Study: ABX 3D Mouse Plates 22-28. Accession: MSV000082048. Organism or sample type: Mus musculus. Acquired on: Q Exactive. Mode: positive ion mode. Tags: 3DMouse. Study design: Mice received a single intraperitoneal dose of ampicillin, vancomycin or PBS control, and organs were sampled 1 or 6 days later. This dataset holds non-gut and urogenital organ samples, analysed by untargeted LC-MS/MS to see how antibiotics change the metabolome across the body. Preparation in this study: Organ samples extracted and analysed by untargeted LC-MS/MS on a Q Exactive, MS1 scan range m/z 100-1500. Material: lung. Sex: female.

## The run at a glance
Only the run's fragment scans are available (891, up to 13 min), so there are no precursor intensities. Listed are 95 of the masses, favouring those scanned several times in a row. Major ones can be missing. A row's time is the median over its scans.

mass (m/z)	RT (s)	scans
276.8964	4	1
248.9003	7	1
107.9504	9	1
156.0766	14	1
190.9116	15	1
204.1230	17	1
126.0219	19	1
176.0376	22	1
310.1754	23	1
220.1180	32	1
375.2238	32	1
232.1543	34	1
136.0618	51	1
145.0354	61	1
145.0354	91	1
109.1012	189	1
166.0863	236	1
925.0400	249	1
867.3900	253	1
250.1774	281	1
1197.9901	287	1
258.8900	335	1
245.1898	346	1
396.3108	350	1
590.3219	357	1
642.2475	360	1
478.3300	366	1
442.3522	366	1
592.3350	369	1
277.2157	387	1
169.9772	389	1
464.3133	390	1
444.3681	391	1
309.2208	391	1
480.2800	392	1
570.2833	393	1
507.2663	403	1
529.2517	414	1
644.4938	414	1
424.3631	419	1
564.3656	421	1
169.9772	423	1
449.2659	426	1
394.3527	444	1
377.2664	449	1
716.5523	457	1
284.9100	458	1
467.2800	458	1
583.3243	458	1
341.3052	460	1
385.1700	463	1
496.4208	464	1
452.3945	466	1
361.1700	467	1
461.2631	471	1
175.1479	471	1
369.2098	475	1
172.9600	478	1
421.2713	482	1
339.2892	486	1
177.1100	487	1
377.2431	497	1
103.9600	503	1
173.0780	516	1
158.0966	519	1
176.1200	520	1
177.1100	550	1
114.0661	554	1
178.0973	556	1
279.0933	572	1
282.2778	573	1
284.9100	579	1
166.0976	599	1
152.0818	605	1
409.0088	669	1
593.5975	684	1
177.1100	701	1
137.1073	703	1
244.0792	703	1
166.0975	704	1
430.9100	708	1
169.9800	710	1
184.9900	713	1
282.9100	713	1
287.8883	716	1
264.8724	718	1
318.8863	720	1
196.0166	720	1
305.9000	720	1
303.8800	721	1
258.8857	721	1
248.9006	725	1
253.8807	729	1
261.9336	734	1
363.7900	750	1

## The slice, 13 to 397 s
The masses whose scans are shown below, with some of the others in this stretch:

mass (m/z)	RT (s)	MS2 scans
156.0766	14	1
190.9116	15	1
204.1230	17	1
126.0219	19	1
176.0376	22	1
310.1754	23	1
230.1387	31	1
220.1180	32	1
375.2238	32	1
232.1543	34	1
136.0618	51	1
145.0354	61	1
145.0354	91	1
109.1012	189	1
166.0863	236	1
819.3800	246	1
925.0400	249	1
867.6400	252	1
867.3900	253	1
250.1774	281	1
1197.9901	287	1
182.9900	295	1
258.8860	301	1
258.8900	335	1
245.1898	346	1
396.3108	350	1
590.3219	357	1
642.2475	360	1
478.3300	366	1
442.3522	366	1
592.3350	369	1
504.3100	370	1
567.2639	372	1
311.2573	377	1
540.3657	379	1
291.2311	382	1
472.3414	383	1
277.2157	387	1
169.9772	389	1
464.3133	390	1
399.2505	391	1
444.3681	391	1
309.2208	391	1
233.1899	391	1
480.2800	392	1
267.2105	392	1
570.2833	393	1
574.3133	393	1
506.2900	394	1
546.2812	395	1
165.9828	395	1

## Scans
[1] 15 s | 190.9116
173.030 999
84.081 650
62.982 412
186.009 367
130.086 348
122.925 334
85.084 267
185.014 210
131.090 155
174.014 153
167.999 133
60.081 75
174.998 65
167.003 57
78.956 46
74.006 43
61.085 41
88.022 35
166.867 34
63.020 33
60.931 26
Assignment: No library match. Formula: undetermined.

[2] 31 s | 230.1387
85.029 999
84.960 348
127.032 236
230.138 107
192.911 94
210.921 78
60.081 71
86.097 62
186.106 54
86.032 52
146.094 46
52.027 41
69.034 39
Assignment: Best ion formula, uncertain: C11H20NO4+. Confidence 0.53.
Peaks:
  60.081 = C3H10N+ (loss of C8H10O4)
  85.029 = C4H5O2+ (loss of C7H15NO2)
  86.097 = C5H12N+ (loss of C6H8O4)
  230.138 = precursor

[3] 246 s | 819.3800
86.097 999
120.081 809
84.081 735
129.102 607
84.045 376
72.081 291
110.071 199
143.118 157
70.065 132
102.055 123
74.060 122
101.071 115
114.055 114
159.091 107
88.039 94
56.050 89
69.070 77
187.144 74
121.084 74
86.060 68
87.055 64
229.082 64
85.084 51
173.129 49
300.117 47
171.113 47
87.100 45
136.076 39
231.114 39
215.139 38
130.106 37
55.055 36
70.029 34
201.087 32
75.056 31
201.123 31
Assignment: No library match. Formula: undetermined. Small ions: 159.091 C10H11N2+, 143.118 C7H15N2O+, 129.102 C6H13N2O+, 120.081 C8H10N+, 114.055 C5H8NO2+, 110.071 C5H8N3+, 102.055 C4H8NO2+, 101.071 C4H9N2O+, 88.039 C3H6NO2+, 87.055 C3H7N2O+, 86.097 C5H12N+, 86.060 C4H8NO+, 84.081 C5H10N+, 84.045 C4H6NO+, 74.060 C3H8NO+, 72.081 C4H10N+, 70.065 C4H8N+, 69.070 C5H9+, 56.050 C3H6N+. Possible markers: 120.081 (phenylalanine immonium), 110.071 (histidine immonium), 86.097 (leucine or isoleucine immonium).

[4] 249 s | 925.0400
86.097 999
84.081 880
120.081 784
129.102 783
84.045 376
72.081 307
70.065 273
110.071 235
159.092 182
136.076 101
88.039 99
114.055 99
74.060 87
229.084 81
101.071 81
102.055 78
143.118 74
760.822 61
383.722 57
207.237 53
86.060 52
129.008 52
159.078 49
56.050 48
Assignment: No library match. Formula: undetermined. Small ions: 159.092 C10H11N2+, 143.118 C7H15N2O+, 136.076 C8H10NO+, 129.102 C6H13N2O+, 120.081 C8H10N+, 114.055 C5H8NO2+, 110.071 C5H8N3+, 102.055 C4H8NO2+, 101.071 C4H9N2O+, 88.039 C3H6NO2+, 86.097 C5H12N+, 86.060 C4H8NO+, 84.081 C5H10N+, 84.045 C4H6NO+, 74.060 C3H8NO+, 72.081 C4H10N+, 70.065 C4H8N+. Possible markers: 159.092 (tryptophan immonium), 120.081 (phenylalanine immonium), 110.071 (histidine immonium).

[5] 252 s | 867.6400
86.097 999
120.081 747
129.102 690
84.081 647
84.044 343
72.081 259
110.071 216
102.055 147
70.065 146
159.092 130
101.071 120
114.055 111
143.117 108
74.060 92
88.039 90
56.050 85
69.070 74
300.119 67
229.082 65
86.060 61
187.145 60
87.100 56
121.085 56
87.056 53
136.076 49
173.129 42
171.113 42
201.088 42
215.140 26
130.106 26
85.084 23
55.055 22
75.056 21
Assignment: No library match. Formula: undetermined. Small ions: 159.092 C10H11N2+, 129.102 C6H13N2O+, 120.081 C8H10N+, 114.055 C5H8NO2+, 110.071 C5H8N3+, 102.055 C4H8NO2+, 101.071 C4H9N2O+, 88.039 C3H6NO2+, 87.056 C3H7N2O+, 86.097 C5H12N+, 86.060 C4H8NO+, 84.081 C5H10N+, 84.044 C4H6NO+, 74.060 C3H8NO+, 72.081 C4H10N+, 70.065 C4H8N+, 69.070 C5H9+, 56.050 C3H6N+. Possible markers: 120.081 (phenylalanine immonium), 110.071 (histidine immonium), 86.097 (leucine or isoleucine immonium).

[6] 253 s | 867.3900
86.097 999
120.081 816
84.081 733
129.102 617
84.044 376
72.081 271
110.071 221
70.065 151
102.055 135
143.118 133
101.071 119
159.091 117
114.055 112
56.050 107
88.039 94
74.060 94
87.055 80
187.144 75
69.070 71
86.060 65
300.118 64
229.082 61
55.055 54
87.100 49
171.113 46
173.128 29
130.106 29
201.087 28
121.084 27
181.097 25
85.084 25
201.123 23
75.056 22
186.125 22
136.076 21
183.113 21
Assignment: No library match. Formula: undetermined. Small ions: 159.091 C10H11N2+, 143.118 C7H15N2O+, 129.102 C6H13N2O+, 120.081 C8H10N+, 114.055 C5H8NO2+, 110.071 C5H8N3+, 102.055 C4H8NO2+, 101.071 C4H9N2O+, 88.039 C3H6NO2+, 87.055 C3H7N2O+, 86.097 C5H12N+, 86.060 C4H8NO+, 84.081 C5H10N+, 84.044 C4H6NO+, 74.060 C3H8NO+, 72.081 C4H10N+, 70.065 C4H8N+, 69.070 C5H9+, 56.050 C3H6N+, 55.055 C4H7+. Possible markers: 120.081 (phenylalanine immonium), 110.071 (histidine immonium), 86.097 (leucine or isoleucine immonium).

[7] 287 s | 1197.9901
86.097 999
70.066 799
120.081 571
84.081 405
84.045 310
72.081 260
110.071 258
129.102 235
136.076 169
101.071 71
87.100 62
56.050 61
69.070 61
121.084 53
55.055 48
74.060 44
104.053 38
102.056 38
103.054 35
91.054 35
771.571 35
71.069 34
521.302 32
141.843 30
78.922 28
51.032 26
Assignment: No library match. Formula: undetermined. Small ions: 136.076 C8H10NO+, 120.081 C8H10N+, 110.071 C5H8N3+, 101.071 C4H9N2O+, 86.097 C5H12N+, 84.081 C5H10N+, 84.045 C4H6NO+, 72.081 C4H10N+, 70.066 C4H8N+, 69.070 C5H9+, 56.050 C3H6N+. Possible markers: 136.076 (tyrosine immonium), 120.081 (phenylalanine immonium), 110.071 (histidine immonium).

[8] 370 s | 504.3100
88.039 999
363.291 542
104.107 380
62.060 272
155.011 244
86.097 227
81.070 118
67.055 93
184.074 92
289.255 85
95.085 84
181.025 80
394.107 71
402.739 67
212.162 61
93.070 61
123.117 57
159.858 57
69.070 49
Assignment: Best ion formula, uncertain: C25H47NO7P+. A better scan would help confirm this. Confidence 0.74.
Peaks:
  62.060 = C2H8NO+
  67.055 = C5H7+
  69.070 = C5H9+
  81.070 = C6H9+
  86.097 = C5H12N+
  88.039 = C3H6NO2+
  93.070 = C7H9+
  95.085 = C7H11+
  104.107 = C5H14NO+
  123.117 = C9H15+
  155.011 = C3H8O5P+
  181.025 = C5H10O5P+
  184.074 = C5H15NO4P+
  363.291 = C23H39O3+ (loss of C2H8NO4P)

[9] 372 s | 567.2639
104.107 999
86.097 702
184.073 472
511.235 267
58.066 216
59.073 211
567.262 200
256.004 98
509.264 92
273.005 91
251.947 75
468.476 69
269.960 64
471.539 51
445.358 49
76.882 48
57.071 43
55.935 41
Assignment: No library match. Formula: undetermined. Small ions: 104.107 C5H14NO+, 86.097 C5H12N+, 58.066 C3H8N+. Possible markers: 104.107 (choline).

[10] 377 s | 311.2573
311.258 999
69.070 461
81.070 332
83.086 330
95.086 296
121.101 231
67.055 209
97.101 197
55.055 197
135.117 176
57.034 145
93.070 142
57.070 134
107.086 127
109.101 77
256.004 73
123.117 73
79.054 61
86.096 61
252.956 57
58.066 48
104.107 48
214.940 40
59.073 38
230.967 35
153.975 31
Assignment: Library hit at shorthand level: MG 16:1 | C19H36O4 | [M+H-H2O]+. (monoacylglycerol).
Peaks:
  55.055 = C4H7+
  57.034 = C3H5O+
  57.070 = C4H9+
  67.055 = C5H7+
  69.070 = C5H9+
  79.054 = C6H7+
  81.070 = C6H9+
  83.086 = C6H11+
  93.070 = C7H9+
  95.086 = C7H11+
  97.101 = C7H13+
  107.086 = C8H11+
  109.101 = C8H13+
  121.101 = C9H13+ (loss of C10H22O3)
  123.117 = C9H15+ (loss of C10H20O3)
  135.117 = C10H15+ (loss of C9H20O3)
  311.258 = precursor

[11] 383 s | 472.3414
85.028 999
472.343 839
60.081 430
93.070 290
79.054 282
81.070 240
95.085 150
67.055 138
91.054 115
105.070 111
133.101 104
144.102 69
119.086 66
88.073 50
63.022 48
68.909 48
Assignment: The ion is C29H46NO4+. Confidence 1.00. Likely class: Fatty Acyls.
Peaks:
  60.081 = C3H10N+
  63.022 = C5H3+
  67.055 = C5H7+
  79.054 = C6H7+
  81.070 = C6H9+
  85.028 = C4H5O2+
  91.054 = C7H7+
  93.070 = C7H9+
  95.085 = C7H11+
  105.070 = C8H9+
  119.086 = C9H11+
  133.101 = C10H13+
  144.102 = C7H14NO2+
  472.343 = precursor

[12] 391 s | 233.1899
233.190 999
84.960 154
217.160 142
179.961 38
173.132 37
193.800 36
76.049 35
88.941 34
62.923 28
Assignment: The ion is C16H25O+. A better scan would help confirm this.

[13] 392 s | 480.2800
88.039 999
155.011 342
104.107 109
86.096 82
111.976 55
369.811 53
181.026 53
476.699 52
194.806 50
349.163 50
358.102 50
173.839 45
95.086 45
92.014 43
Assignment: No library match. Formula: undetermined. Small ions: 104.107 C5H14NO+, 88.039 C3H6NO2+, 86.096 C5H12N+.

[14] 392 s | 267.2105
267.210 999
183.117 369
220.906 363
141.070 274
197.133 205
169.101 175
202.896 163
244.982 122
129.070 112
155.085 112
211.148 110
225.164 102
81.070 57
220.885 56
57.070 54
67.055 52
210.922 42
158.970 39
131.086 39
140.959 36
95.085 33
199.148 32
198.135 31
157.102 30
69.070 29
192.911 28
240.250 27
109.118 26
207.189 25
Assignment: Best ion formula, uncertain: C20H27+. Confidence 0.57.
Peaks:
  57.070 = C4H9+
  67.055 = C5H7+
  69.070 = C5H9+ (loss of C15H18)
  81.070 = C6H9+ (loss of C14H18)
  95.085 = C7H11+ (loss of C13H16)
  129.070 = C10H9+ (loss of C10H18)
  131.086 = C10H11+ (loss of C10H16)
  141.070 = C11H9+ (loss of C9H18)
  155.085 = C12H11+ (loss of C8H16)
  157.102 = C12H13+ (loss of C8H14)
  169.101 = C13H13+ (loss of C7H14)
  183.117 = C14H15+ (loss of C6H12)
  197.133 = C15H17+ (loss of C5H10)
  199.148 = C15H19+ (loss of C5H8)
  211.148 = C16H19+ (loss of C4H8)
  225.164 = C17H21+ (loss of C3H6)
  267.210 = precursor

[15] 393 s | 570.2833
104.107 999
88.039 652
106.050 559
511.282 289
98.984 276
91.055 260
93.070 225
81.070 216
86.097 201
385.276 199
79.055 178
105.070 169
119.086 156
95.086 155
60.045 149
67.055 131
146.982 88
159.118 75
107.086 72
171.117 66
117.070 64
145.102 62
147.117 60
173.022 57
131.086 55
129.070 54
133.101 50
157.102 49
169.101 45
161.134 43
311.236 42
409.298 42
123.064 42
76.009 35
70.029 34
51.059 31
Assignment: Likely the lipid LPS 22:6 (C28H44NO9P, [M+H]+). Confidence 0.72.
Peaks:
  60.045 = C2H6NO+
  67.055 = C5H7+
  79.055 = C6H7+
  81.070 = C6H9+
  86.097 = C5H12N+
  88.039 = C3H6NO2+
  91.055 = C7H7+
  93.070 = C7H9+
  95.086 = C7H11+
  98.984 = H4O4P+
  104.107 = C5H14NO+
  105.070 = C8H9+
  106.050 = C3H8NO3+
  107.086 = C8H11+
  117.070 = C9H9+
  119.086 = C9H11+
  123.064 = C4H11O4+
  129.070 = C10H9+
  131.086 = C10H11+
  133.101 = C10H13+
  145.102 = C11H13+
  147.117 = C11H15+
  157.102 = C12H13+
  169.101 = C13H13+
  171.117 = C13H15+
  173.022 = C3H10O6P+
  311.236 = C22H31O+
  511.282 = C27H44O7P+ (loss of CHNO2)

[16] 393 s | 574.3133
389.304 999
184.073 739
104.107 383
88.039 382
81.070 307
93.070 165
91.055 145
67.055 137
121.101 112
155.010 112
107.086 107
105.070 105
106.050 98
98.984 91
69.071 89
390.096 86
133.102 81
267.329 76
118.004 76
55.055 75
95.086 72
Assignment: A weak lead: LPS 22:4, C28H48NO9P, [M+H]+. A better scan would help confirm this. Confidence 0.64.
Peaks:
  55.055 = C4H7+
  67.055 = C5H7+
  69.071 = C5H9+
  81.070 = C6H9+
  88.039 = C3H6NO2+
  91.055 = C7H7+
  93.070 = C7H9+
  95.086 = C7H11+
  98.984 = H4O4P+
  104.107 = C5H14NO+
  105.070 = C8H9+
  106.050 = C3H8NO3+
  107.086 = C8H11+
  121.101 = C9H13+
  133.102 = C10H13+
  155.010 = C3H8O5P+
  184.073 = C5H15NO4P+
  389.304 = C25H41O3+ (loss of C3H8NO6P)
  390.096 = C15H21NO9P+ (loss of C13H28)

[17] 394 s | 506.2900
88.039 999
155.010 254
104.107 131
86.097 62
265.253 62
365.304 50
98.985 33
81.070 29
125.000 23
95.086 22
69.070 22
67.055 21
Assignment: A weak lead: LPS O-18:3, C24H44NO8P, [M+H]+. Confidence 0.54.
Peaks:
  86.097 = C5H12N+
  88.039 = C3H6NO2+
  104.107 = C5H14NO+
  155.010 = C3H8O5P+
  265.253 = C18H33O+
  365.304 = C23H41O3+ (loss of CH4NO5P)

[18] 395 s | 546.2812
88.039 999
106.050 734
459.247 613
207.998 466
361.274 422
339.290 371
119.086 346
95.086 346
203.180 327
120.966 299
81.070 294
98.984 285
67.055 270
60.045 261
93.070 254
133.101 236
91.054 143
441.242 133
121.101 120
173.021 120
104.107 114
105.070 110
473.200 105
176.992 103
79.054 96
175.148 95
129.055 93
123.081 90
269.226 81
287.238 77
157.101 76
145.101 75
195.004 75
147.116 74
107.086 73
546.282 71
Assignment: A weak lead: LPS 20:4, C26H44NO9P, [M+H]+. Confidence 0.66.
Peaks:
  60.045 = C2H6NO+
  67.055 = C5H7+
  79.054 = C6H7+
  81.070 = C6H9+
  88.039 = C3H6NO2+
  91.054 = C7H7+
  93.070 = C7H9+
  95.086 = C7H11+
  98.984 = H4O4P+
  104.107 = C5H14NO+
  105.070 = C8H9+
  106.050 = C3H8NO3+
  107.086 = C8H11+
  119.086 = C9H11+
  121.101 = C9H13+
  123.081 = C8H11O+
  129.055 = C6H9O3+
  133.101 = C10H13+
  145.101 = C11H13+
  147.116 = C11H15+
  157.101 = C12H13+
  173.021 = C3H10O6P+
  175.148 = C13H19+
  203.180 = C15H23+
  269.226 = C20H29+
  287.238 = C20H31O+
  339.290 = C21H39O3+
  361.274 = C23H37O3+ (loss of C3H8NO6P)
  441.242 = C23H38O6P+ (loss of C3H7NO3)
  546.282 = precursor

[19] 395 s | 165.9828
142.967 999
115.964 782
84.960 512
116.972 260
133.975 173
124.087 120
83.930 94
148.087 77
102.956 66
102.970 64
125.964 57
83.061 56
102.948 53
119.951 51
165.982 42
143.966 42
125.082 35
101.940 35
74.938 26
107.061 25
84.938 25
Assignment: Likely inorganic or metal-containing ion. Confidence 0.80.

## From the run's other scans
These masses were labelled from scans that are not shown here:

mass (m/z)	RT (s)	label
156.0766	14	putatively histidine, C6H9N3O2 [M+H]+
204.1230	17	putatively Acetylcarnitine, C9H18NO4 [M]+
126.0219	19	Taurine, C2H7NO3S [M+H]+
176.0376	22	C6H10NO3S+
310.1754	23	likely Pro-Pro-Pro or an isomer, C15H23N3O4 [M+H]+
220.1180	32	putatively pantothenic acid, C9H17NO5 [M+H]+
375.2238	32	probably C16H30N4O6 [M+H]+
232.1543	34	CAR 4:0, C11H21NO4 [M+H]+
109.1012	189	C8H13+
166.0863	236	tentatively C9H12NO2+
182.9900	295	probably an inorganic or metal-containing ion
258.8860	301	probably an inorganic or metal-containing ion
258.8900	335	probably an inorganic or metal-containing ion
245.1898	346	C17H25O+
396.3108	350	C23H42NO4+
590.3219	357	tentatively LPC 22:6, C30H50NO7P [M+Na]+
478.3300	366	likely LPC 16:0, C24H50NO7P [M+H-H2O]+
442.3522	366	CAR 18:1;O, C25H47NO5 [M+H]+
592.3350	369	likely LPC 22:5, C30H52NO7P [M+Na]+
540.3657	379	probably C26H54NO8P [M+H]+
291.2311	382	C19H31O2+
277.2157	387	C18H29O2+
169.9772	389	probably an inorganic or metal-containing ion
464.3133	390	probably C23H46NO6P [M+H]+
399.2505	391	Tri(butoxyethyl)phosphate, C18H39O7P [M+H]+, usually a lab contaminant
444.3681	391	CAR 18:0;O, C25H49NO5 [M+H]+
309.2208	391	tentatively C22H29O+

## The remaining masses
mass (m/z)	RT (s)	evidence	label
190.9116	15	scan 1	unlabelled
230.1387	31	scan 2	tentatively C11H20NO4+
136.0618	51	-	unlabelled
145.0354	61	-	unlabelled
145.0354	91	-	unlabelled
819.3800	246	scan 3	unlabelled
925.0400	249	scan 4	unlabelled
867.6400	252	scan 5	unlabelled
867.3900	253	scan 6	unlabelled
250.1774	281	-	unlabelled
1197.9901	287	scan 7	unlabelled
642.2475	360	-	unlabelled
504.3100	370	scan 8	tentatively C25H47NO7P+
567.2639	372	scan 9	unlabelled
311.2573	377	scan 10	putatively MG 16:1, C19H36O4 [M+H-H2O]+
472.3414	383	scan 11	C29H46NO4+
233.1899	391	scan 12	probably C16H25O+
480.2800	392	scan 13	unlabelled
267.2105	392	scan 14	tentatively C20H27+
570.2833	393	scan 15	likely LPS 22:6, C28H44NO9P [M+H]+
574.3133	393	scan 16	tentatively LPS 22:4, C28H48NO9P [M+H]+
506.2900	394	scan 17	tentatively LPS O-18:3, C24H44NO8P [M+H]+
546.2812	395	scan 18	tentatively LPS 20:4, C26H44NO9P [M+H]+
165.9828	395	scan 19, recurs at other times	probably an inorganic or metal-containing ion (perhaps background, or a peak's tail)